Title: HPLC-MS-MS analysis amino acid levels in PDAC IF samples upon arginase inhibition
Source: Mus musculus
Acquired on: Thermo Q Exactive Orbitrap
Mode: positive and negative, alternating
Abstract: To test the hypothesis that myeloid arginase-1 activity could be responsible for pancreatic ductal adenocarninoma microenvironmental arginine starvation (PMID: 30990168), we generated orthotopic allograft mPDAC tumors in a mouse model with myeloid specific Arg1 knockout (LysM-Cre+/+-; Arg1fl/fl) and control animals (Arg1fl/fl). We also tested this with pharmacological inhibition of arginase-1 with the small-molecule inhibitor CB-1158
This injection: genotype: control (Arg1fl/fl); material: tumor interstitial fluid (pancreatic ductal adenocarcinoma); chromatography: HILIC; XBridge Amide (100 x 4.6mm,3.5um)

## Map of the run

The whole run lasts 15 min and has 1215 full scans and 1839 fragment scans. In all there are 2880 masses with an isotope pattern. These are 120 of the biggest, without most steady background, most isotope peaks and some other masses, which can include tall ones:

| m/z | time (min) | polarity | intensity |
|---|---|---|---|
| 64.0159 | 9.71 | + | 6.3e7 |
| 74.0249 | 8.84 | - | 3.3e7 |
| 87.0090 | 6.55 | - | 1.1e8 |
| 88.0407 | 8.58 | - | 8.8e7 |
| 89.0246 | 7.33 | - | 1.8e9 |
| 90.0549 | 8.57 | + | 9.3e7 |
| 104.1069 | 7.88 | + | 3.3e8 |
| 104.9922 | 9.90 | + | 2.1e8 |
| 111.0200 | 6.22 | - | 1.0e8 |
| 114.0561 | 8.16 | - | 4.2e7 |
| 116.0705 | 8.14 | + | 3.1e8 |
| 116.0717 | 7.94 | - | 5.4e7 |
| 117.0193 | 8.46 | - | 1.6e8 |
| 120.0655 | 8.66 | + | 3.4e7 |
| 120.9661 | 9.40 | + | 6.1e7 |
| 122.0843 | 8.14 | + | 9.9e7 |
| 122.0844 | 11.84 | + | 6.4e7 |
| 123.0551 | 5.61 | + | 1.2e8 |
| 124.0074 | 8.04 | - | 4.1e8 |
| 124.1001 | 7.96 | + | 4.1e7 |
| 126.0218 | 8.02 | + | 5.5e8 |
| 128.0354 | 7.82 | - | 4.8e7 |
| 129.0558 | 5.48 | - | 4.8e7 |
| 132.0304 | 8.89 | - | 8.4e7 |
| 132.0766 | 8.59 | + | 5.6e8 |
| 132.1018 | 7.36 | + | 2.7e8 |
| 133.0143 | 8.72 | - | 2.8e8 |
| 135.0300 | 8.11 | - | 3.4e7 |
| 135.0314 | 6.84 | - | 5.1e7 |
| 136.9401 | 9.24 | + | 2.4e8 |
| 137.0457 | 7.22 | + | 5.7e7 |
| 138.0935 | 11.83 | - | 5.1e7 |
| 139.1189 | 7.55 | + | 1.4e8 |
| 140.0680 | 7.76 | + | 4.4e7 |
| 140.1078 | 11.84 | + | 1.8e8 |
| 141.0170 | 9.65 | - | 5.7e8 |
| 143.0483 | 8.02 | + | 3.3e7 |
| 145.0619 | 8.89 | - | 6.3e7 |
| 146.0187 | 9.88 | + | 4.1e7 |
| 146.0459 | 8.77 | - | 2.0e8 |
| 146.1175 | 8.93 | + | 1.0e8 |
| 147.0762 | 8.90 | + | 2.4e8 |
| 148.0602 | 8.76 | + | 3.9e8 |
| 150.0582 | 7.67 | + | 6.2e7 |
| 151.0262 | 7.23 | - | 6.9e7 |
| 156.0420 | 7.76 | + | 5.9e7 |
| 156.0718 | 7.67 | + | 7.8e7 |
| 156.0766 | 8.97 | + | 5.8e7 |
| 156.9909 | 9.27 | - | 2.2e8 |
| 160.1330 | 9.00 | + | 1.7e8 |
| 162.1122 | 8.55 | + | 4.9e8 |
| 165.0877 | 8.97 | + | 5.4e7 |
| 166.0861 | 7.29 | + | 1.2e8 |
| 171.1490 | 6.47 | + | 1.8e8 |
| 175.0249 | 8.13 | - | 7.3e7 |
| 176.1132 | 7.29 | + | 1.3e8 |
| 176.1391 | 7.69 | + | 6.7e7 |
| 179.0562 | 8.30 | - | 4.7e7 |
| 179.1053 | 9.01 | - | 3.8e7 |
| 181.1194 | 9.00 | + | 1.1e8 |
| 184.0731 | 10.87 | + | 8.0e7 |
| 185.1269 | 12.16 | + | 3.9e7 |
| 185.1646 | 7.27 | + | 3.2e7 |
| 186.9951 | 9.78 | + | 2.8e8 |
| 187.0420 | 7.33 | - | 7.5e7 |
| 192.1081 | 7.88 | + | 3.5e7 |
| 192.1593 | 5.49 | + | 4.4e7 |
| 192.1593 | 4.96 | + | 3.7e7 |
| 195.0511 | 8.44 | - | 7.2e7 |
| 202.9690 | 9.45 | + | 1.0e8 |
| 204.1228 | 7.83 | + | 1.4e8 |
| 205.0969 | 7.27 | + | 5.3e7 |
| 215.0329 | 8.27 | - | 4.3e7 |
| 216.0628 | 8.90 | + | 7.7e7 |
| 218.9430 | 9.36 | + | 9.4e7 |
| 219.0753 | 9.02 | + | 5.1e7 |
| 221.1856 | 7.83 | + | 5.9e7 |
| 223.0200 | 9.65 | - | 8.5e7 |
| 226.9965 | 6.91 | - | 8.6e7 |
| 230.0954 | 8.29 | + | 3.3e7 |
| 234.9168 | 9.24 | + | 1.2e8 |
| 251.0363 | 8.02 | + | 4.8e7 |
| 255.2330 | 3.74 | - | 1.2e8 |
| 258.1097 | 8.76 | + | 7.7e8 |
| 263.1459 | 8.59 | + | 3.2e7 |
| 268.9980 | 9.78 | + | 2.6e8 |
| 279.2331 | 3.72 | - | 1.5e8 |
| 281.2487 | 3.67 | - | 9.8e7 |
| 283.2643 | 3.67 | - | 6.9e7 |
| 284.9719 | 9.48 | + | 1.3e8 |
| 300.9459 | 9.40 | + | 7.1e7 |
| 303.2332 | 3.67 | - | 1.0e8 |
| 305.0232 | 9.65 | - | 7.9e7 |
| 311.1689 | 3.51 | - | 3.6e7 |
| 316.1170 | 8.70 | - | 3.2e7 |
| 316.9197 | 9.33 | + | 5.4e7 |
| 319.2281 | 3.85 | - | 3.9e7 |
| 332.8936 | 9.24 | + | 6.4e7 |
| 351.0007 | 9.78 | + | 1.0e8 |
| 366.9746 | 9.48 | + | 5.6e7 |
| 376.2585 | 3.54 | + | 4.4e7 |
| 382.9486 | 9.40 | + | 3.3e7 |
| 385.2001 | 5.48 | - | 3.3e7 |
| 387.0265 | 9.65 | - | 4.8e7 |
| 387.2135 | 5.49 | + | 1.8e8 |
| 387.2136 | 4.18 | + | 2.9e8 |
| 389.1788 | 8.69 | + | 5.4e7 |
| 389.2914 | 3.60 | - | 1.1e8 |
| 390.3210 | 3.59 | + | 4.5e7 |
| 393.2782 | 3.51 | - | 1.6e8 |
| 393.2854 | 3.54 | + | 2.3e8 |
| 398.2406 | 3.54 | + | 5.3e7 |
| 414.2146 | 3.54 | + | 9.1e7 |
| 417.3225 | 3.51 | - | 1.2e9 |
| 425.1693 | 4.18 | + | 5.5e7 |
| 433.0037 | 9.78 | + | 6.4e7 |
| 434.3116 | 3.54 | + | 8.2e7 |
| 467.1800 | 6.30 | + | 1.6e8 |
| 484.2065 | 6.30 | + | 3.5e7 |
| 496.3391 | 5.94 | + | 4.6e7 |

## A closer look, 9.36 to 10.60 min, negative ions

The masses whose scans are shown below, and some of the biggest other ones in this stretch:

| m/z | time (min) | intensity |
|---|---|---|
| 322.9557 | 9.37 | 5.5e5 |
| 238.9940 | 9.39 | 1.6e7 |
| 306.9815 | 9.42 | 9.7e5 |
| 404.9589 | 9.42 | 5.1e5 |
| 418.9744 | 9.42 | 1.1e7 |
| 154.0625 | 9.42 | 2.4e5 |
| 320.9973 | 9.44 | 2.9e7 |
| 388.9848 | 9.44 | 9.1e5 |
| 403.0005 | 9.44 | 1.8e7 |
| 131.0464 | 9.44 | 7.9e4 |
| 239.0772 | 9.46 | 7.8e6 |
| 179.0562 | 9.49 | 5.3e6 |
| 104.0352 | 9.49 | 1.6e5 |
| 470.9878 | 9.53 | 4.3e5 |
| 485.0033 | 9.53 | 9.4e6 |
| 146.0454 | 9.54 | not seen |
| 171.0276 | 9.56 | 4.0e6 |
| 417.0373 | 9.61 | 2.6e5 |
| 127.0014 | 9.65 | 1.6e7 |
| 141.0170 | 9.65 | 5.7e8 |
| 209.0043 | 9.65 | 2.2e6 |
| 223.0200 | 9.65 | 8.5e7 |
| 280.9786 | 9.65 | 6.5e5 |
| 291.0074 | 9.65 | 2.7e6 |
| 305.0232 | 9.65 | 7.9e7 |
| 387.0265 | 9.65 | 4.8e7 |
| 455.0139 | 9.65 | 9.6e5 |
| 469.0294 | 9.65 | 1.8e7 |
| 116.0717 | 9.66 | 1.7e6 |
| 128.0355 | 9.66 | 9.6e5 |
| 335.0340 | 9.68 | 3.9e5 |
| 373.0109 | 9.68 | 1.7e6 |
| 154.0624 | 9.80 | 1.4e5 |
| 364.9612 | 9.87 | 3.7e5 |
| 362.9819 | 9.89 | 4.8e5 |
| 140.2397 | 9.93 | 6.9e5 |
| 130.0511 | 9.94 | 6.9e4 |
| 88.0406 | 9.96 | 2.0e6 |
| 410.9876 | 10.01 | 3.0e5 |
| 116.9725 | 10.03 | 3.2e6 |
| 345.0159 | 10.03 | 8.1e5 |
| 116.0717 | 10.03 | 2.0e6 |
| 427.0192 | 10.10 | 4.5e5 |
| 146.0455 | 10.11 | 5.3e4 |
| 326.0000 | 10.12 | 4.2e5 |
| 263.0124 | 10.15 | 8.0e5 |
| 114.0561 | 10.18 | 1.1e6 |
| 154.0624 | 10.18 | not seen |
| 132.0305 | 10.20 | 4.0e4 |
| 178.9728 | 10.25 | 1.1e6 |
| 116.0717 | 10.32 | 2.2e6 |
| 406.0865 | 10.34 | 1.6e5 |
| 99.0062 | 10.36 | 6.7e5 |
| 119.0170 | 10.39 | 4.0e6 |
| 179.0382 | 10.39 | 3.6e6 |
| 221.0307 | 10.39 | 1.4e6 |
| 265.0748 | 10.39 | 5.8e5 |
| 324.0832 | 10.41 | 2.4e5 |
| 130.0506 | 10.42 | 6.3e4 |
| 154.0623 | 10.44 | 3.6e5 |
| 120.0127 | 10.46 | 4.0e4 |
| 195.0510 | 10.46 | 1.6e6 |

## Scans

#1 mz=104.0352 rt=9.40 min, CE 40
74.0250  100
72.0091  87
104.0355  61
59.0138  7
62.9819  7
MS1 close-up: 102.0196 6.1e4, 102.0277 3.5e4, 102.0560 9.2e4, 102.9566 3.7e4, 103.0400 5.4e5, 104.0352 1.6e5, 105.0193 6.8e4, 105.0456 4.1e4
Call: [M-H]- of C3H7NO3, probably SERINE, NC(CO)C(=O)O. Likely class: Carboxylic acids and derivatives.
Peak formulas, by exact mass:
  59.0138 = C2H3O2- acetate or sugar cross-ring ion
  72.0091 = C2H2NO2- (CH4O lost)
  74.0250 = C2H4NO2- glycinate
  104.0355 = C3H6NO3- (precursor)
Chance of each structure for C3H7NO3 [M-H]-:
  89% SERINE, NC(CO)C(=O)O
  11% not listed

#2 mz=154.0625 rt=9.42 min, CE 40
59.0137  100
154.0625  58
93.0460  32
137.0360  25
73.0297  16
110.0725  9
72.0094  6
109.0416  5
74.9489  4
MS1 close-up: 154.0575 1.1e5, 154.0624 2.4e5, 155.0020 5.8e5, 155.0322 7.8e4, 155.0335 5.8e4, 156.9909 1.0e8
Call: The ion is C6H8N3O2-. Likely class: Carboxylic acids and derivatives.
Peak formulas, by exact mass:
  59.0137 = C2H3O2- (C4H5N3 lost)
  72.0094 = C2H2NO2- (C4H6N2 lost)
  73.0297 = C3H5O2- (C3H3N3 lost)
  93.0460 = C5H5N2- (CH3NO2 lost)
  109.0416 = C5H5N2O- (CH3NO lost)
  110.0725 = C5H8N3- (CO2 lost)
  137.0360 = C6H5N2O2- (NH3 lost)
  154.0625 = C6H8N3O2- (precursor)

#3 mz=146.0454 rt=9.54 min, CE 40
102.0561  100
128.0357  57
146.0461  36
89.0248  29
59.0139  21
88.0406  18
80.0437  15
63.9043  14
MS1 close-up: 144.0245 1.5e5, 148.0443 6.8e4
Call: C5H8NO4-; most likely C5H9NO4 as [M-H]-. No structure assigned.
Peak formulas, by exact mass:
  59.0139 = C2H3O2- (C3H5NO2 lost)
  88.0406 = C3H6NO2- (C2H2O2 lost)
  89.0248 = C3H5O3- (C2H3NO lost)
  102.0561 = C4H8NO2- (CO2 lost)
  128.0357 = C5H6NO3- (H2O lost)
  146.0461 = C5H8NO4- (precursor)
Chance of each structure for C5H9NO4 [M-H]-:
  18% glutamic acid, NC(CCC(=O)O)C(=O)O
  7% threo-beta-Methylaspartic acid, CC(C(=O)O)C(N)C(=O)O
  4% 3-Aminopentanedioic acid, NC(CC(=O)O)CC(=O)O
  71% not listed

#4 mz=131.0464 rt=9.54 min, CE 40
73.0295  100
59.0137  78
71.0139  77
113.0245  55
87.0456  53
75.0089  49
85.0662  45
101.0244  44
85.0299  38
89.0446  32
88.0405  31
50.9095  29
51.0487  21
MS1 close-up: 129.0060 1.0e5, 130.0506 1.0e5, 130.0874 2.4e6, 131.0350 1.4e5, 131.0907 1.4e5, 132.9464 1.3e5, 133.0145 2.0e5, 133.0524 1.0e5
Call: C4H7N2O3-; most likely C4H8N2O3 as [M-H]-. No structure assigned. Likely class: Carboxylic acids and derivatives.
Peak formulas, by exact mass:
  59.0137 = C2H3O2- (C2H4N2O lost)
  71.0139 = C3H3O2- (CH4N2O lost)
  73.0295 = C3H5O2- (CH2N2O lost)
  75.0089 = C2H3O3- (C2H4N2 lost)
  88.0405 = C3H6NO2- (HNCO lost)

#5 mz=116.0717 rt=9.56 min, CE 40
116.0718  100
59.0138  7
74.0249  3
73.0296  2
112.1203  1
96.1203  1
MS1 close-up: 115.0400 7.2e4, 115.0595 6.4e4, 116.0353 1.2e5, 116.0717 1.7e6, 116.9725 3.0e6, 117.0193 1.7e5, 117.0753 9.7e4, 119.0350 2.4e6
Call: The ion is C5H10NO2-.
Peak formulas, by exact mass:
  59.0138 = C2H3O2- (C3H7N lost)
  73.0296 = C3H5O2- (C2H5N lost)
  74.0249 = C2H4NO2- (C3H6 lost)
  116.0718 = C5H10NO2- (precursor)

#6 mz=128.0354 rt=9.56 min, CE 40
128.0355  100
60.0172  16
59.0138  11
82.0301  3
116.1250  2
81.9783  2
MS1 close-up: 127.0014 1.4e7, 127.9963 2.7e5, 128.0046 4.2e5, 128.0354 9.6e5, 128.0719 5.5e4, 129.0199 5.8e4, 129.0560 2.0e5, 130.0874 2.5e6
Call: Best ion formula, uncertain: C5H6NO3-.

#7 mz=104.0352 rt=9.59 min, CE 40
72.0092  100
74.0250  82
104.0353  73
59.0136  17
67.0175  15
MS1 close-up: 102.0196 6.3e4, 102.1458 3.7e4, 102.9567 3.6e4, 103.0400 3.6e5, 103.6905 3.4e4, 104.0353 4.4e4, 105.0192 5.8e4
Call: [M-H]- of C3H7NO3, probably SERINE, NC(CO)C(=O)O. Likely class: Carboxylic acids and derivatives.
Peak formulas, by exact mass:
  59.0136 = C2H3O2- acetate or sugar cross-ring ion
  72.0092 = C2H2NO2- (CH4O lost)
  74.0250 = C2H4NO2- glycinate
  104.0353 = C3H6NO3- (precursor)
Chance of each structure for C3H7NO3 [M-H]-:
  88% SERINE, NC(CO)C(=O)O
  12% not listed

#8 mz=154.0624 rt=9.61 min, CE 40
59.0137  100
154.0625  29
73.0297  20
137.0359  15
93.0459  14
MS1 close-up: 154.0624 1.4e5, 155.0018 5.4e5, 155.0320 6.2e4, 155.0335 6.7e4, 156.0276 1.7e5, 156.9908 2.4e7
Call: The ion is C6H8N3O2-. Likely class: Carboxylic acids and derivatives.
Peak formulas, by exact mass:
  59.0137 = C2H3O2- (C4H5N3 lost)
  73.0297 = C3H5O2- (C3H3N3 lost)
  93.0459 = C5H5N2- (CH3NO2 lost)
  137.0359 = C6H5N2O2- (NH3 lost)
  154.0625 = C6H8N3O2- (precursor)

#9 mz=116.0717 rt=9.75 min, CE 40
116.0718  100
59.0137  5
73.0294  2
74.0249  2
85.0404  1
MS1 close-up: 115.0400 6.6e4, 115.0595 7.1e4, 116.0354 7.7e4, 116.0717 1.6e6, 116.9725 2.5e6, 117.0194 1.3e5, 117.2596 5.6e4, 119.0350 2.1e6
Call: The ion is C5H10NO2-. Likely class: Carboxylic acids and derivatives.
Peak formulas, by exact mass:
  59.0137 = C2H3O2- (C3H7N lost)
  73.0294 = C3H5O2- (C2H5N lost)
  74.0249 = C2H4NO2- (C3H6 lost)
  116.0718 = C5H10NO2- (precursor)

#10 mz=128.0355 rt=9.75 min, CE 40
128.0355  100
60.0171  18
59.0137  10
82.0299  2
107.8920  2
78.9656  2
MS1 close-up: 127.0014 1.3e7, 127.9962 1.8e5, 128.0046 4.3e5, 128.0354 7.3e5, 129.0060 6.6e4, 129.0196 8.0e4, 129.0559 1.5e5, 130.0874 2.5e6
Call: Best ion formula, uncertain: C5H6NO3-.

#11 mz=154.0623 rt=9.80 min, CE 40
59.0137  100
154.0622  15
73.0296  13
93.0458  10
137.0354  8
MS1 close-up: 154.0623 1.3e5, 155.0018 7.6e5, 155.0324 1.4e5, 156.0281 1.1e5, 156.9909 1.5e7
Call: The ion is C6H8N3O2-. Likely class: Carboxylic acids and derivatives.
Peak formulas, by exact mass:
  59.0137 = C2H3O2- (C4H5N3 lost)
  73.0296 = C3H5O2- (C3H3N3 lost)
  93.0458 = C5H5N2- (CH3NO2 lost)
  137.0354 = C6H5N2O2- (NH3 lost)
  154.0622 = C6H8N3O2- (precursor)

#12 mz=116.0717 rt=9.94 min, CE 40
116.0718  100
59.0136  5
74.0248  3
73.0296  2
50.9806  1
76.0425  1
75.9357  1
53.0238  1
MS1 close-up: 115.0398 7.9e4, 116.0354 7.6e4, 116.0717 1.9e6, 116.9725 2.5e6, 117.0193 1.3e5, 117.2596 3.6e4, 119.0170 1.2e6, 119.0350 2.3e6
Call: The ion is C5H10NO2-. Likely class: Carboxylic acids and derivatives.
Peak formulas, by exact mass:
  59.0136 = C2H3O2- (C3H7N lost)
  73.0296 = C3H5O2- (C2H5N lost)
  74.0248 = C2H4NO2- (C3H6 lost)
  116.0718 = C5H10NO2- (precursor)

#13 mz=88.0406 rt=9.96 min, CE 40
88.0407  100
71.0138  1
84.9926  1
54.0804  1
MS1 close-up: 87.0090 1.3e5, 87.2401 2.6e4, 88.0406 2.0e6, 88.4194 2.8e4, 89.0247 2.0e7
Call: Best ion formula, uncertain: C3H6NO2-.

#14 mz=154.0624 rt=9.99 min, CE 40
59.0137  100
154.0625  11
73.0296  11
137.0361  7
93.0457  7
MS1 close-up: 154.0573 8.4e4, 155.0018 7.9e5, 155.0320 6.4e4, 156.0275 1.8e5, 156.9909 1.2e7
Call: Best ion formula, uncertain: C6H8N3O2-.
Peak formulas, by exact mass:
  59.0137 = C2H3O2- (C4H5N3 lost)
  73.0296 = C3H5O2- (C3H3N3 lost)
  93.0457 = C5H5N2- (CH3NO2 lost)
  137.0361 = C6H5N2O2- (NH3 lost)
  154.0625 = C6H8N3O2- (precursor)

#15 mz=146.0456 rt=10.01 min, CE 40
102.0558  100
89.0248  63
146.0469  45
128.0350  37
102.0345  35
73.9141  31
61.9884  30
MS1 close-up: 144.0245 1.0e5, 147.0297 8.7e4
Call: The ion is C5H8NO4-.
Peak formulas, by exact mass:
  89.0248 = C3H5O3- (C2H3NO lost)
  102.0558 = C4H8NO2- (CO2 lost)
  128.0350 = C5H6NO3- (H2O lost)
  146.0469 = C5H8NO4- (precursor)

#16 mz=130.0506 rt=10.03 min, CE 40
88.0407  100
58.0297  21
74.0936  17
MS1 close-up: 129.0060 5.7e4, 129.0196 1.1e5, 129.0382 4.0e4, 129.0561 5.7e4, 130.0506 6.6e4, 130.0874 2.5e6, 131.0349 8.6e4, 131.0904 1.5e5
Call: The ion is C5H8NO3-.
Peak formulas, by exact mass:
  58.0297 = C2H4NO- (C3H4O2 lost)
  88.0407 = C3H6NO2- (C2H2O lost)

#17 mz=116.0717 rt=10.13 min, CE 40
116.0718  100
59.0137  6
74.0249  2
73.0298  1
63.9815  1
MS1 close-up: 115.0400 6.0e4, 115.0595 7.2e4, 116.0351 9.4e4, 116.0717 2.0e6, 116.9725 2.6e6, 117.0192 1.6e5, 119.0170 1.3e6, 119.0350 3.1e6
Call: The ion is C5H10NO2-. Likely class: Carboxylic acids and derivatives.
Peak formulas, by exact mass:
  59.0137 = C2H3O2- (C3H7N lost)
  73.0298 = C3H5O2- (C2H5N lost)
  74.0249 = C2H4NO2- (C3H6 lost)
  116.0718 = C5H10NO2- (precursor)

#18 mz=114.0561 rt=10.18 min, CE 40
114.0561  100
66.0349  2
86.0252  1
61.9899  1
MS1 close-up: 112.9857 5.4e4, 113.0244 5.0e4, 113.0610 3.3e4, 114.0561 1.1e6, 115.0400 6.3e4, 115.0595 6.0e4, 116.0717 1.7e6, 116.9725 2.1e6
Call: The ion is C5H8NO2-.
Peak formulas, by exact mass:
  66.0349 = C4H4N- (CH4O2 lost)
  86.0252 = C3H4NO2- (C2H4 lost)
  114.0561 = C5H8NO2- (precursor)

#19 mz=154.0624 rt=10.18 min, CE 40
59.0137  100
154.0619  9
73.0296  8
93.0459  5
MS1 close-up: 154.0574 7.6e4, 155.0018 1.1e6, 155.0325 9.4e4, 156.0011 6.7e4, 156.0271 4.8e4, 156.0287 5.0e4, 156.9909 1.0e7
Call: The ion is C6H8N3O2-. Likely class: Carboxylic acids and derivatives.
Peak formulas, by exact mass:
  59.0137 = C2H3O2- (C4H5N3 lost)
  73.0296 = C3H5O2- (C3H3N3 lost)
  93.0459 = C5H5N2- (CH3NO2 lost)
  154.0619 = C6H8N3O2- (precursor)

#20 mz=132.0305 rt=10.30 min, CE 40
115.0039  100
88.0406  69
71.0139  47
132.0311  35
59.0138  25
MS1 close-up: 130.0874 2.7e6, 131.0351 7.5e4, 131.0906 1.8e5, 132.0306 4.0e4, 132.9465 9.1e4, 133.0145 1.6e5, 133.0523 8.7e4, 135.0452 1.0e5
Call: The ion is C4H6NO4-.
Peak formulas, by exact mass:
  59.0138 = C2H3O2- (C2H3NO2 lost)
  71.0139 = C3H3O2- (CH3NO2 lost)
  88.0406 = C3H6NO2- (CO2 lost)
  115.0039 = C4H3O4- (NH3 lost)
  132.0311 = C4H6NO4- (precursor)

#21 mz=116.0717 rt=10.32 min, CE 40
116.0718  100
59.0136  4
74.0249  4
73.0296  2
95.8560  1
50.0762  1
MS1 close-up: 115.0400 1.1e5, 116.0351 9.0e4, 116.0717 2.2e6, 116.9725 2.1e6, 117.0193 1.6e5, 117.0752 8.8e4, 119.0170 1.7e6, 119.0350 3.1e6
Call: The ion is C5H10NO2-.
Peak formulas, by exact mass:
  59.0136 = C2H3O2- (C3H7N lost)
  73.0296 = C3H5O2- (C2H5N lost)
  74.0249 = C2H4NO2- (C3H6 lost)
  116.0718 = C5H10NO2- (precursor)

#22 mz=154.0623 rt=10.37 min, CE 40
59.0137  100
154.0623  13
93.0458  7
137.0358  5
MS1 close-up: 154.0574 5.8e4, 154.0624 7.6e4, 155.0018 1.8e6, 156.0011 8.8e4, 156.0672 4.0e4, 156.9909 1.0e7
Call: The ion is C6H8N3O2-. Likely class: Carboxylic acids and derivatives.
Peak formulas, by exact mass:
  59.0137 = C2H3O2- (C4H5N3 lost)
  93.0458 = C5H5N2- (CH3NO2 lost)
  137.0358 = C6H5N2O2- (NH3 lost)
  154.0623 = C6H8N3O2- (precursor)

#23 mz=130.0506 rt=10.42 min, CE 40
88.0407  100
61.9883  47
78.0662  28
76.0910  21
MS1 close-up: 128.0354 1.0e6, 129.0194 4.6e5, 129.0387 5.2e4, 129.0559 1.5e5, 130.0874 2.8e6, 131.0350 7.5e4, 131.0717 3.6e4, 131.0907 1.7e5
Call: The ion is C5H8NO3-. Likely class: Carboxylic acids and derivatives.
Peak formulas, by exact mass:
  88.0407 = C3H6NO2- (C2H2O lost)

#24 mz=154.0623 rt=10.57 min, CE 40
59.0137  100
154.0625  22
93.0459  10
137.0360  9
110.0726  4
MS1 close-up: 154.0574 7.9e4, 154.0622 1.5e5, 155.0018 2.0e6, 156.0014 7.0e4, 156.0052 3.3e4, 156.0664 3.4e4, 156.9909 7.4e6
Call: The ion is C6H8N3O2-. Likely class: Carboxylic acids and derivatives.
Peak formulas, by exact mass:
  59.0137 = C2H3O2- (C4H5N3 lost)
  93.0459 = C5H5N2- (CH3NO2 lost)
  110.0726 = C5H8N3- (CO2 lost)
  137.0360 = C6H5N2O2- (NH3 lost)
  154.0625 = C6H8N3O2- (precursor)

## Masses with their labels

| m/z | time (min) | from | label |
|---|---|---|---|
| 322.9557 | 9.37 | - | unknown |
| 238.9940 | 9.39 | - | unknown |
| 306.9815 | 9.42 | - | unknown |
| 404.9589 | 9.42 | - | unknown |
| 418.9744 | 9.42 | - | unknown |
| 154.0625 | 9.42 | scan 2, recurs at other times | C6H8N3O2- (perhaps background, or a peak's tail) |
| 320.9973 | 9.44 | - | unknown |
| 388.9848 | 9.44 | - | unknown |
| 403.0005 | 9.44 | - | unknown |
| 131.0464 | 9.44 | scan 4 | probably C4H8N2O3 [M-H]- |
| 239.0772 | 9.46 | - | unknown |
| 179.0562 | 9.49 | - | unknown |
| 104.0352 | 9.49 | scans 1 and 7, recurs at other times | likely SERINE, C3H7NO3 [M-H]- (perhaps background, or a peak's tail) |
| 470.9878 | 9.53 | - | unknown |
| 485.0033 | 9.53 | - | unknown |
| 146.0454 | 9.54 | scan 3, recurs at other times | probably C5H9NO4 [M-H]- (not in the survey scan, so doubtful) (perhaps background, or a peak's tail) |
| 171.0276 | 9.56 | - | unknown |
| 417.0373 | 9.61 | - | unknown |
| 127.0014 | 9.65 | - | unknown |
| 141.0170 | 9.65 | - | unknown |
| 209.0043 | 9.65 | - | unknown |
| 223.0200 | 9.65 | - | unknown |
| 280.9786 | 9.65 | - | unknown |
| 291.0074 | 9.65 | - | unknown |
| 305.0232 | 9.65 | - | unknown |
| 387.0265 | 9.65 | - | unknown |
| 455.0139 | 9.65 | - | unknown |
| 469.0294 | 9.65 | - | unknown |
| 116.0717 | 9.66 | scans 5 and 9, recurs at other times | C5H10NO2- (perhaps background, or a peak's tail) |
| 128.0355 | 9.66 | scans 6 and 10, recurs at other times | tentatively C5H6NO3- (perhaps background, or a peak's tail) |
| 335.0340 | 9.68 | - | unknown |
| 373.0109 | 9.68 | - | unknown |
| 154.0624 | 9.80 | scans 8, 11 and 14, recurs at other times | C6H8N3O2- (perhaps background, or a peak's tail) |
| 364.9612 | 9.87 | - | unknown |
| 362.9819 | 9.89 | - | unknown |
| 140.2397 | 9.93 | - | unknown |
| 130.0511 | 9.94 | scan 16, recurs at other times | C5H8NO3- (perhaps background, or a peak's tail) |
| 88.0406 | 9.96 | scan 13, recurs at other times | tentatively C3H6NO2- (perhaps background, or a peak's tail) |
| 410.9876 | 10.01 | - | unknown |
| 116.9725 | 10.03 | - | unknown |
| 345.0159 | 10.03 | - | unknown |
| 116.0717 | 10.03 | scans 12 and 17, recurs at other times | C5H10NO2- (perhaps background, or a peak's tail) |
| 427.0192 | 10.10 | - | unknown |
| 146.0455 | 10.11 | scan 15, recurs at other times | C5H8NO4- (perhaps background, or a peak's tail) |
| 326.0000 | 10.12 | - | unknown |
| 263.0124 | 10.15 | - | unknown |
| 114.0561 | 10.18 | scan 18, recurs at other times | C5H8NO2- (perhaps background, or a peak's tail) |
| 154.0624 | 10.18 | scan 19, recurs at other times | C6H8N3O2- (not in the survey scan, so doubtful) (perhaps background, or a peak's tail) |
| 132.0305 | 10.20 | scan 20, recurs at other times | C4H6NO4- (perhaps background, or a peak's tail) |
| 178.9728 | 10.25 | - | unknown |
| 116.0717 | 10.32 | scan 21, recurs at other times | C5H10NO2- (perhaps background, or a peak's tail) |
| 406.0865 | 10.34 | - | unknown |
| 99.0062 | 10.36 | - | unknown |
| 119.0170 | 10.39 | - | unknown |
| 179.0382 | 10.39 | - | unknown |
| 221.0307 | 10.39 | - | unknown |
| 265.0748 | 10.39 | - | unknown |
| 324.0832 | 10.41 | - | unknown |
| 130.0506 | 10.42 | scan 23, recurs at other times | C5H8NO3- (perhaps background, or a peak's tail) |
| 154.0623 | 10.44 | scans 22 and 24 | C6H8N3O2- |
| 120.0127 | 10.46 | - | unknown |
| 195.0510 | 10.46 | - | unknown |